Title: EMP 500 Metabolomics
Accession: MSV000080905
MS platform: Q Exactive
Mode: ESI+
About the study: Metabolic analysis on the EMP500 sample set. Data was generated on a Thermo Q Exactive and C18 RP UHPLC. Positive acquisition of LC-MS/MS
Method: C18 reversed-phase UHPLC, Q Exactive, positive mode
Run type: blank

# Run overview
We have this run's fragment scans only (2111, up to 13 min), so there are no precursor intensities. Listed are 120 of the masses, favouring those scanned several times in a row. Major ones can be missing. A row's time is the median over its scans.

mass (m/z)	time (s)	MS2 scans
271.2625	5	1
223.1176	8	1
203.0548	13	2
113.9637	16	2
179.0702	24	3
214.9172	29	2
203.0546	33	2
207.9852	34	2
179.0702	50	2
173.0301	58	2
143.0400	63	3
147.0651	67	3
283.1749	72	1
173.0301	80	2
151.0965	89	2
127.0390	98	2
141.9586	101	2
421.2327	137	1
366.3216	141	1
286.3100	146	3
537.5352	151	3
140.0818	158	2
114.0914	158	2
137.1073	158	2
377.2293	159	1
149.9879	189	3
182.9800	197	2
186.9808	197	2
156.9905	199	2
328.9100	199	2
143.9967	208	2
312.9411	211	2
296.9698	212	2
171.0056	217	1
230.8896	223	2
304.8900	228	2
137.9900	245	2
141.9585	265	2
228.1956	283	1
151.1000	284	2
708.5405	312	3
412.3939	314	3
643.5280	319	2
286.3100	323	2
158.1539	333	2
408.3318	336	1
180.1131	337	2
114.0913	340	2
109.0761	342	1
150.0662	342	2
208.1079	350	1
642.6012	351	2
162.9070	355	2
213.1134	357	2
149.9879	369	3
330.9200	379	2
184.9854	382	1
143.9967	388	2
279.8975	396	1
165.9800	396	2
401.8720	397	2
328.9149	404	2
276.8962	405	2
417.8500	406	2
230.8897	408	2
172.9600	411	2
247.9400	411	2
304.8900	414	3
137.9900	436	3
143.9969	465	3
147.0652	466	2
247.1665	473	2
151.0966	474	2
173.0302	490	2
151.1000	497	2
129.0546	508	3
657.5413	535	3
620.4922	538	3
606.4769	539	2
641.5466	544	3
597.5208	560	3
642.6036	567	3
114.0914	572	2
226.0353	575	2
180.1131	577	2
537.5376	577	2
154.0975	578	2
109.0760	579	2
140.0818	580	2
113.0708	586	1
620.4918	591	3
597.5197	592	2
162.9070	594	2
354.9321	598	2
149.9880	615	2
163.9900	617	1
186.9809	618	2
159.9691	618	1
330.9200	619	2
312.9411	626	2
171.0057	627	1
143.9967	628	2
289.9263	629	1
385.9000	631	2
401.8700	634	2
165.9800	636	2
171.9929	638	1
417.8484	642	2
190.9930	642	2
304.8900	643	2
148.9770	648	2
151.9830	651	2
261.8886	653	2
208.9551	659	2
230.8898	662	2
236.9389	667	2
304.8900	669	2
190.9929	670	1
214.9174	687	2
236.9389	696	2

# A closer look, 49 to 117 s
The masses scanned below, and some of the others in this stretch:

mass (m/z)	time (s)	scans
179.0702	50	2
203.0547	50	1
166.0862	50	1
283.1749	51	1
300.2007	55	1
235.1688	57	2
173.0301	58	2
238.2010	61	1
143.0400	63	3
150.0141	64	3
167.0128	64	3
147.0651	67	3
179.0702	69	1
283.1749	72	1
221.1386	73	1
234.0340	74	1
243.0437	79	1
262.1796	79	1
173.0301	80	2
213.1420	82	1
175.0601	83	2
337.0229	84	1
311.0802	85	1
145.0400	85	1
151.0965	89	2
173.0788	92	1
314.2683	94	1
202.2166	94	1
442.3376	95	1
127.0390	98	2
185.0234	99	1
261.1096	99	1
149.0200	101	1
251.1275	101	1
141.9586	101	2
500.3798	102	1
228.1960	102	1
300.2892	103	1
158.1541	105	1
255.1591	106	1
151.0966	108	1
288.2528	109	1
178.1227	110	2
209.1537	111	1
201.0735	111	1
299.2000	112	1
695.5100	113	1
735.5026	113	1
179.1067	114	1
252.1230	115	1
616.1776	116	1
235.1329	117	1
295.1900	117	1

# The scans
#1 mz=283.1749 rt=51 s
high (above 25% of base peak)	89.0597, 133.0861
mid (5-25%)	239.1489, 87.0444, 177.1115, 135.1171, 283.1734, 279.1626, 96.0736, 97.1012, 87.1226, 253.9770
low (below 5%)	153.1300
Hexaethylene glycol, C12H26O7, [M+H]+, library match (level 2). SMILES OCCOCCOCCOCCOCCOCCO. Belongs to Organooxygen compounds.
Peaks:
283.1734 = precursor
239.1489 = C10H23O6+ loss of C2H4O
177.1115 = C8H17O4+ (*CCOCCOCCOCCO)
133.0861 = C6H13O3+ (*CCOCCOCCO)
89.0597 = C4H9O2+ (*CCOCCO)
87.0444 = C4H7O2+

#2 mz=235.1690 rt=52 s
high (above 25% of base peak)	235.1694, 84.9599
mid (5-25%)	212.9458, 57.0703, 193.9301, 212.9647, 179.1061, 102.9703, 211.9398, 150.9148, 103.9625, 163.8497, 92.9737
Composition C15H23O2+; not identified further.

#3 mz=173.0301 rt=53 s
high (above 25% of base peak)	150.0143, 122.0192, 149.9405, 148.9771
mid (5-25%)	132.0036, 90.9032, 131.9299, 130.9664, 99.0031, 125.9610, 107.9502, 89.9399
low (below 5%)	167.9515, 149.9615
Likely inorganic or metal-containing ion. A better scan would help confirm this. Confidence 0.78.

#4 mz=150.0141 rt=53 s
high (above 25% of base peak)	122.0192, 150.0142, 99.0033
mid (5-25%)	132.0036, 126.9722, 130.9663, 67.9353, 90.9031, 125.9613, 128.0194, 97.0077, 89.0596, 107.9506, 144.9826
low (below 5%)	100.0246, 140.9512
Likely inorganic or metal-containing ion. A better scan would help confirm this. Confidence 0.78.

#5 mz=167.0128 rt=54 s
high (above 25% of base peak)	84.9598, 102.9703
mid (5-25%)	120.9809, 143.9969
Likely inorganic or metal-containing ion. Confidence 0.80.

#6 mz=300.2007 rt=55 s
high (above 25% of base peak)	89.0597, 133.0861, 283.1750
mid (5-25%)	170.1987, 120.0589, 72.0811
Comes out with scan 1, and the two masses fit one molecule, C12H26O7, as [M+H]+ there and [M+NH4]+ here. Best structure, with high confidence: Hexaethylene glycol, OCCOCCOCCOCCOCCOCCO (C12H26O7, [M+NH4]+). Confidence 0.92. Class: Organooxygen compounds.
Ranked candidates for C12H26O7 [M+NH4]+:
0.92 Hexaethylene glycol, OCCOCCOCCOCCOCCOCCO
0.08 other
Peaks:
283.1750 = C12H27O7+ loss of NH3
133.0861 = C6H13O3+ (*CCOCCOCCO)
89.0597 = C4H9O2+ (*CCOCCO)

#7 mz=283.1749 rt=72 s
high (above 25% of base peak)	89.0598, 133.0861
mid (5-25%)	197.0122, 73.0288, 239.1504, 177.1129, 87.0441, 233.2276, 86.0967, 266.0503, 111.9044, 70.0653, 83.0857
[M+H]+ of C12H26O7. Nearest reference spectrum Hexaethylene glycol, C(COCCOCCOCCO)OCCOCCO; the fit is partial, so an isomer is as likely.
Peaks:
177.1129 = C8H17O4+
133.0861 = C6H13O3+
89.0598 = C4H9O2+
87.0441 = C4H7O2+

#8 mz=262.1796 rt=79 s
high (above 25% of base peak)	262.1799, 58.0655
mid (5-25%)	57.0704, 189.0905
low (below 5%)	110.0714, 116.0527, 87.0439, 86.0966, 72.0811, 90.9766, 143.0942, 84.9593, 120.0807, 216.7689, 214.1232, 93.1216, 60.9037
C16H24NO2+; most likely C16H23NO2 as [M+H]+. No structure assigned. Confidence 0.94.
Peaks:
262.1799 = precursor
214.1232 = C14H16NO+
189.0905 = C12H13O2+ loss of C4H11N
120.0807 = C8H10N+
87.0439 = C4H7O2+
86.0966 = C5H12N+
72.0811 = C4H10N+
58.0655 = C3H8N+
57.0704 = C4H9+

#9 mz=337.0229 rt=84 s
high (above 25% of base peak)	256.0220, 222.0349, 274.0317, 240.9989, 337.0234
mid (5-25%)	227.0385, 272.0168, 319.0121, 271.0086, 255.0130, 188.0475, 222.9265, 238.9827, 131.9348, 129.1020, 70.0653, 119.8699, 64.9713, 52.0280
Probably not a sample metabolite as such: calcium adduct ion, CaC13H13O8+. Confidence 0.55.

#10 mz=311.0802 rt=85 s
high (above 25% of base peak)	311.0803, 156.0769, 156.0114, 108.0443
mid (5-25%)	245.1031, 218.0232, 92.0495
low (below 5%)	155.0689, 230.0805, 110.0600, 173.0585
Putatively Sulfadimethoxine (C12H14N4O4S, [M+H]+): COc1cc(NS(=O)(=O)c2ccc(N)cc2)nc(OC)n1 A positional isomer or stereoisomer could give the same spectrum.
Peaks:
311.0803 = precursor
245.1031 = C12H13N4O2+ loss of H2O2S
218.0232 = C6H8N3O4S+ (*S(=O)(=O)Nc1cc(OC)nc(OC)n1)
156.0769 = C6H10N3O2+ (*Nc1cc(OC)nc(OC)n1)
156.0114 = C6H6NO2S+ (*S(=O)(=O)c1ccc(N)cc1)
110.0600 = C6H8NO+
108.0443 = C6H6NO+
92.0495 = C6H6N+ (*c1ccc(N)cc1)

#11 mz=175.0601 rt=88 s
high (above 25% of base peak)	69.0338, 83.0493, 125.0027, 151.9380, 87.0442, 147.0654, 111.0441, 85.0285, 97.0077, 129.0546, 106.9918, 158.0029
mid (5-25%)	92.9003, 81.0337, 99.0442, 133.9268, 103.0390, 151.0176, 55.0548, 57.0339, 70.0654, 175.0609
Composition C7H11O5+; not identified further. Confidence 0.99.
Ranked candidates:
0.15 O=COC1COC2C(O)COC12 as [M+H]+
0.06 O=COC(CO)C1OCC(O)C1O as [M+H-H2O]+
0.03 [2-(3,4-dihydroxyoxolan-2-yl)-2-hydroxyethyl] formate, O=COCC(O)C1OCC(O)C1O as [M+H-H2O]+
0.76 other
Peaks:
175.0609 = precursor
147.0654 = C6H11O4+ loss of CO
129.0546 = C6H9O3+ loss of CH2O2
111.0441 = C6H7O2+ loss of CH2O2 + H2O
103.0390 = C4H7O3+ loss of C3H4O2
99.0442 = C5H7O2+ loss of C2H4O3
87.0442 = C4H7O2+ loss of C3H4O3
85.0285 = C4H5O2+ loss of C3H6O3
83.0493 = C5H7O+ loss of C2H4O4
81.0337 = C5H5O+ loss of C2H6O4
69.0338 = C4H5O+
57.0339 = C3H5O+
55.0548 = C4H7+

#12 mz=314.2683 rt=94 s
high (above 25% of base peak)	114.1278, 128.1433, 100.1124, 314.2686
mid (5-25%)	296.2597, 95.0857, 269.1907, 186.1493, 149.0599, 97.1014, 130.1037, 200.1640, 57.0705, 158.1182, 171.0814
Composition C18H36NO3+; not identified further. Confidence 0.98.
Peaks:
314.2686 = precursor
296.2597 = C18H34NO2+ loss of H2O
200.1640 = C11H22NO2+
186.1493 = C10H20NO2+
158.1182 = C8H16NO2+
128.1433 = C8H18N+
114.1278 = C7H16N+
100.1124 = C6H14N+
97.1014 = C7H13+
95.0857 = C7H11+
57.0705 = C4H9+

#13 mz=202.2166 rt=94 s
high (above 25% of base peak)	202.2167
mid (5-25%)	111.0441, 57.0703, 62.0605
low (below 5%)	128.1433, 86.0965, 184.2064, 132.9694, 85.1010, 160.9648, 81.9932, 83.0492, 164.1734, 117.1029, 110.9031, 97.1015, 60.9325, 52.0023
C12H28NO+; most likely C12H27NO as [M+H]+. No structure assigned. Confidence 0.72.
Peaks:
202.2167 = precursor
184.2064 = C12H26N+ loss of H2O
128.1433 = C8H18N+ loss of C4H10O
97.1015 = C7H13+
86.0965 = C5H12N+
85.1010 = C6H13+
62.0605 = C2H8NO+
57.0703 = C4H9+

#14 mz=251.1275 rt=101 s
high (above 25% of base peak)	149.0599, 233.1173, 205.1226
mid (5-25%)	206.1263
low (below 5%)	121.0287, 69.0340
C14H19O4+; most likely C14H18O4 as [M+H]+. No structure assigned. Confidence 1.00. Class: Organooxygen compounds.
Ranked candidates for C14H18O4 [M+H]+:
0.22 5-(4-ethoxyphenyl)-3-methyl-5-oxopentanoic acid, CCOc1ccc(C(=O)CC(C)CC(=O)O)cc1
0.17 6-(4-ethoxyphenyl)-6-oxohexanoic acid, CCOc1ccc(C(=O)CCCCC(=O)O)cc1
0.61 other
Peaks:
233.1173 = C14H17O3+ loss of H2O
205.1226 = C13H17O2+ loss of CH2O2
149.0599 = C9H9O2+
121.0287 = C7H5O2+
69.0340 = C4H5O+

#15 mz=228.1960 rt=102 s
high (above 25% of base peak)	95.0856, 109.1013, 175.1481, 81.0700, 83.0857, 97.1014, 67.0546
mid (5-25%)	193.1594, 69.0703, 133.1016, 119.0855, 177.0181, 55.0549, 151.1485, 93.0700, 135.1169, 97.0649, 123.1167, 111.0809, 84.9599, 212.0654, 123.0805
Composition C13H26NO2+; not identified further. Confidence 1.00.
Peaks:
193.1594 = C13H21O+ loss of H2O + NH3
175.1481 = C13H19+ loss of 2 H2O + NH3
151.1485 = C11H19+ loss of C2H7NO2
135.1169 = C10H15+
133.1016 = C10H13+
123.1167 = C9H15+
123.0805 = C8H11O+
119.0855 = C9H11+
111.0809 = C7H11O+
109.1013 = C8H13+
97.1014 = C7H13+
97.0649 = C6H9O+
95.0856 = C7H11+
93.0700 = C7H9+
83.0857 = C6H11+
81.0700 = C6H9+
69.0703 = C5H9+
67.0546 = C5H7+
55.0549 = C4H7+

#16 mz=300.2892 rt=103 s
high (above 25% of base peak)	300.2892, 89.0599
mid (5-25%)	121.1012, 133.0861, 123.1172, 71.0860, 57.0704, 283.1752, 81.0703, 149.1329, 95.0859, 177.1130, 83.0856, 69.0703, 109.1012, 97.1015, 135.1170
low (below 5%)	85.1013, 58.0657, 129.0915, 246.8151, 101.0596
Composition C18H38NO2+; not identified further. Confidence 0.99. Class: Fatty Acyls.
Peaks:
300.2892 = precursor
149.1329 = C11H17+
135.1170 = C10H15+
129.0915 = C7H13O2+
123.1172 = C9H15+
121.1012 = C9H13+
109.1012 = C8H13+
101.0596 = C5H9O2+
97.1015 = C7H13+
95.0859 = C7H11+
85.1013 = C6H13+
83.0856 = C6H11+
81.0703 = C6H9+
71.0860 = C5H11+
69.0703 = C5H9+
58.0657 = C3H8N+
57.0704 = C4H9+

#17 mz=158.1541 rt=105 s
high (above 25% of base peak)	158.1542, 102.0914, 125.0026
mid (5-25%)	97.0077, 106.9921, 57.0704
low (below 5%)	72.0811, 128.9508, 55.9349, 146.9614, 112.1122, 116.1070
Composition C9H20NO+; not identified further. Confidence 1.00.
Peaks:
158.1542 = precursor
116.1070 = C6H14NO+ loss of C3H6
112.1122 = C7H14N+ loss of C2H6O
102.0914 = C5H12NO+ loss of C4H8
72.0811 = C4H10N+ loss of C5H10O
57.0704 = C4H9+

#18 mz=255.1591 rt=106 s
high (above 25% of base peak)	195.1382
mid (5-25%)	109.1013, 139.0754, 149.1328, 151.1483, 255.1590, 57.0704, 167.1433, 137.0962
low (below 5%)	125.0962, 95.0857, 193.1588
Composition C14H23O4+; not identified further. Confidence 0.99.
Peaks:
255.1590 = precursor
195.1382 = C12H19O2+ loss of C2H4O2
193.1588 = C13H21O+ loss of CH2O3
167.1433 = C11H19O+ loss of C3H4O3
151.1483 = C11H19+
149.1328 = C11H17+
139.0754 = C8H11O2+
137.0962 = C9H13O+
125.0962 = C8H13O+
109.1013 = C8H13+
95.0857 = C7H11+
57.0704 = C4H9+

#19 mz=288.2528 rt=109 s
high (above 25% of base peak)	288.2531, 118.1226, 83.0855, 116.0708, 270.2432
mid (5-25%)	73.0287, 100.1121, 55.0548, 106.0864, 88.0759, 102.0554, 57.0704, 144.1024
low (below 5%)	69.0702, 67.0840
C16H34NO3+; most likely C16H33NO3 as [M+H]+. No structure assigned. Confidence 0.76.
Peaks:
288.2531 = precursor
270.2432 = C16H32NO2+ loss of H2O
144.1024 = C7H14NO2+
118.1226 = C6H16NO+
116.0708 = C5H10NO2+
106.0864 = C4H12NO2+
102.0554 = C4H8NO2+
100.1121 = C6H14N+
88.0759 = C4H10NO+
83.0855 = C6H11+
73.0287 = C3H5O2+
69.0702 = C5H9+
57.0704 = C4H9+
55.0548 = C4H7+

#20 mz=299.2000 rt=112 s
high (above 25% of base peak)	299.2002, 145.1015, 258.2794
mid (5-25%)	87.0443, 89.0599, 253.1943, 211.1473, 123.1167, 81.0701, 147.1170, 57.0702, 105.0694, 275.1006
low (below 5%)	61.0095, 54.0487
Composition C20H27O2+; not identified further. Confidence 1.00. Class: Prenol lipids.
Peaks:
299.2002 = precursor
253.1943 = C19H25+ loss of CH2O2
147.1170 = C11H15+
145.1015 = C11H13+
123.1167 = C9H15+
105.0694 = C8H9+
87.0443 = C4H7O2+
81.0701 = C6H9+
57.0702 = C4H9+

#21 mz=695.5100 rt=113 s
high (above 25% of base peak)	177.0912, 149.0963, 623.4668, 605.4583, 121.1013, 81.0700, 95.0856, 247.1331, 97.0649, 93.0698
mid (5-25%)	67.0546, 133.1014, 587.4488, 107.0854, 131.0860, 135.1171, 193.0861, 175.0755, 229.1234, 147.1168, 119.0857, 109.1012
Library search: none. Formula candidates: C40H71O9+, score 0.71. If right, neutral C40H70O9, [M+H]+. Assuming C40H71O9+: fragment formulas: 623.4668 C40H63O5+, 605.4583 C40H61O4+, 247.1331 C15H19O3+, 229.1234 C15H17O2+, 193.0861 C11H13O3+, 177.0912 C11H13O2+, 175.0755 C11H11O2+, 149.0963 C10H13O+, 147.1168 C11H15+, 135.1171 C10H15+, 133.1014 C10H13+, 131.0860 C10H11+, 121.1013 C9H13+, 119.0857 C9H11+, 109.1012 C8H13+, 107.0854 C8H11+, 97.0649 C6H9O+, 95.0856 C7H11+, 93.0698 C7H9+, 81.0700 C6H9+, 67.0546 C5H7+.

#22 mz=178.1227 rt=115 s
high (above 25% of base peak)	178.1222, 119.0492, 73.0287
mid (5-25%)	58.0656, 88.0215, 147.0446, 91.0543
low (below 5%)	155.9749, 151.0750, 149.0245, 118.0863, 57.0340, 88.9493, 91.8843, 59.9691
Composition C11H16NO+; not identified further. Confidence 1.00.
Ranked candidates for C11H16NO [M]+:
0.22 trimethyl(phenacyl)azanium, C[N+](C)(C)CC(=O)c1ccccc1
0.14 (2-formylphenyl)methyl-trimethylazanium, C[N+](C)(C)Cc1ccccc1C=O
0.10 (3-formylphenyl)methyl-trimethylazanium, C[N+](C)(C)Cc1cccc(C=O)c1
0.03 (4-formylphenyl)methyl-trimethylazanium, C[N+](C)(C)Cc1ccc(C=O)cc1
0.51 other
Peaks:
178.1222 = precursor
119.0492 = C8H7O+ loss of C3H9N
91.0543 = C7H7+ loss of C4H9NO
58.0656 = C3H8N+
57.0340 = C3H5O+

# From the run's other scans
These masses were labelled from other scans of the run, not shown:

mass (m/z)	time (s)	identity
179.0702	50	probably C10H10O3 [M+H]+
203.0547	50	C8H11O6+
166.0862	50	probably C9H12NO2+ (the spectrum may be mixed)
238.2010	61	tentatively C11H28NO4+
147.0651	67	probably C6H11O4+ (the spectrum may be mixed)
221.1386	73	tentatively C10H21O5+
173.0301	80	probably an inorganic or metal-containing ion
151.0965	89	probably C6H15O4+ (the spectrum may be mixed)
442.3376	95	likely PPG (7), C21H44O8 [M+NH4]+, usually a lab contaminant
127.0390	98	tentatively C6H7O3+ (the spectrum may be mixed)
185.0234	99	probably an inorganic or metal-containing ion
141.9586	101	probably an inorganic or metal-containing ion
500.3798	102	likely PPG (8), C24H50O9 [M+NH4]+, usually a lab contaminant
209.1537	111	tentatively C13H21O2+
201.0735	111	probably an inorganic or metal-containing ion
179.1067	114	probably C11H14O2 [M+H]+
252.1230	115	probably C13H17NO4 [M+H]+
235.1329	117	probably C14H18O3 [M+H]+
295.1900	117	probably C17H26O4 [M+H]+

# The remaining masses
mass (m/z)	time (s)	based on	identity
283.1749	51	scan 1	putatively Hexaethylene glycol, C12H26O7 [M+H]+, usually a lab contaminant
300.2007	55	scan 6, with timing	probably [M+NH4]+ of the molecule that gives 283.1749 (putatively Hexaethylene glycol), usually a lab contaminant
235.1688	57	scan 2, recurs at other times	probably C15H23O2+ (perhaps background, or a peak's tail)
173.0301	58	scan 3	probably an inorganic or metal-containing ion
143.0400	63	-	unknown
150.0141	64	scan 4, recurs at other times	probably an inorganic or metal-containing ion (perhaps background, or a peak's tail)
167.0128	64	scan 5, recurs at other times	probably an inorganic or metal-containing ion (perhaps background, or a peak's tail)
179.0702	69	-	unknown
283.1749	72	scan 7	tentatively Hexaethylene glycol or an isomer, C12H26O7 [M+H]+, usually a lab contaminant
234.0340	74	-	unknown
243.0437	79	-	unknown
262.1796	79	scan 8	probably C16H23NO2 [M+H]+
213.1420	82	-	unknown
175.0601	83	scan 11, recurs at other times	C7H11O5+ (perhaps background, or a peak's tail)
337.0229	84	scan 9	probably a calcium adduct ion
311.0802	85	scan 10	putatively Sulfadimethoxine, C12H14N4O4S [M+H]+, often an added standard
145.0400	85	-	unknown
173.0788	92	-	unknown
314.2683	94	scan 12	C18H36NO3+
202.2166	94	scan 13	probably C12H27NO [M+H]+
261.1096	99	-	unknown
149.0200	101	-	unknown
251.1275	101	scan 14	probably C14H18O4 [M+H]+
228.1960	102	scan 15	C13H26NO2+
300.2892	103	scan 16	C18H38NO2+
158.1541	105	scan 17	C9H20NO+
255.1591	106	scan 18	C14H23O4+
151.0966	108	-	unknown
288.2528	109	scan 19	probably C16H33NO3 [M+H]+
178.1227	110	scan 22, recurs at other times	C11H16NO+ (perhaps background, or a peak's tail)
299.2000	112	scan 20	C20H27O2+
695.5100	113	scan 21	unknown
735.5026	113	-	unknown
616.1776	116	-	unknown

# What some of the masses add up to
- At 51 s, 2 masses probably come from one molecule, putatively Hexaethylene glycol (C12H26O7), usually a lab contaminant: 283.1749 [M+H]+ and 300.2007 [M+NH4]+.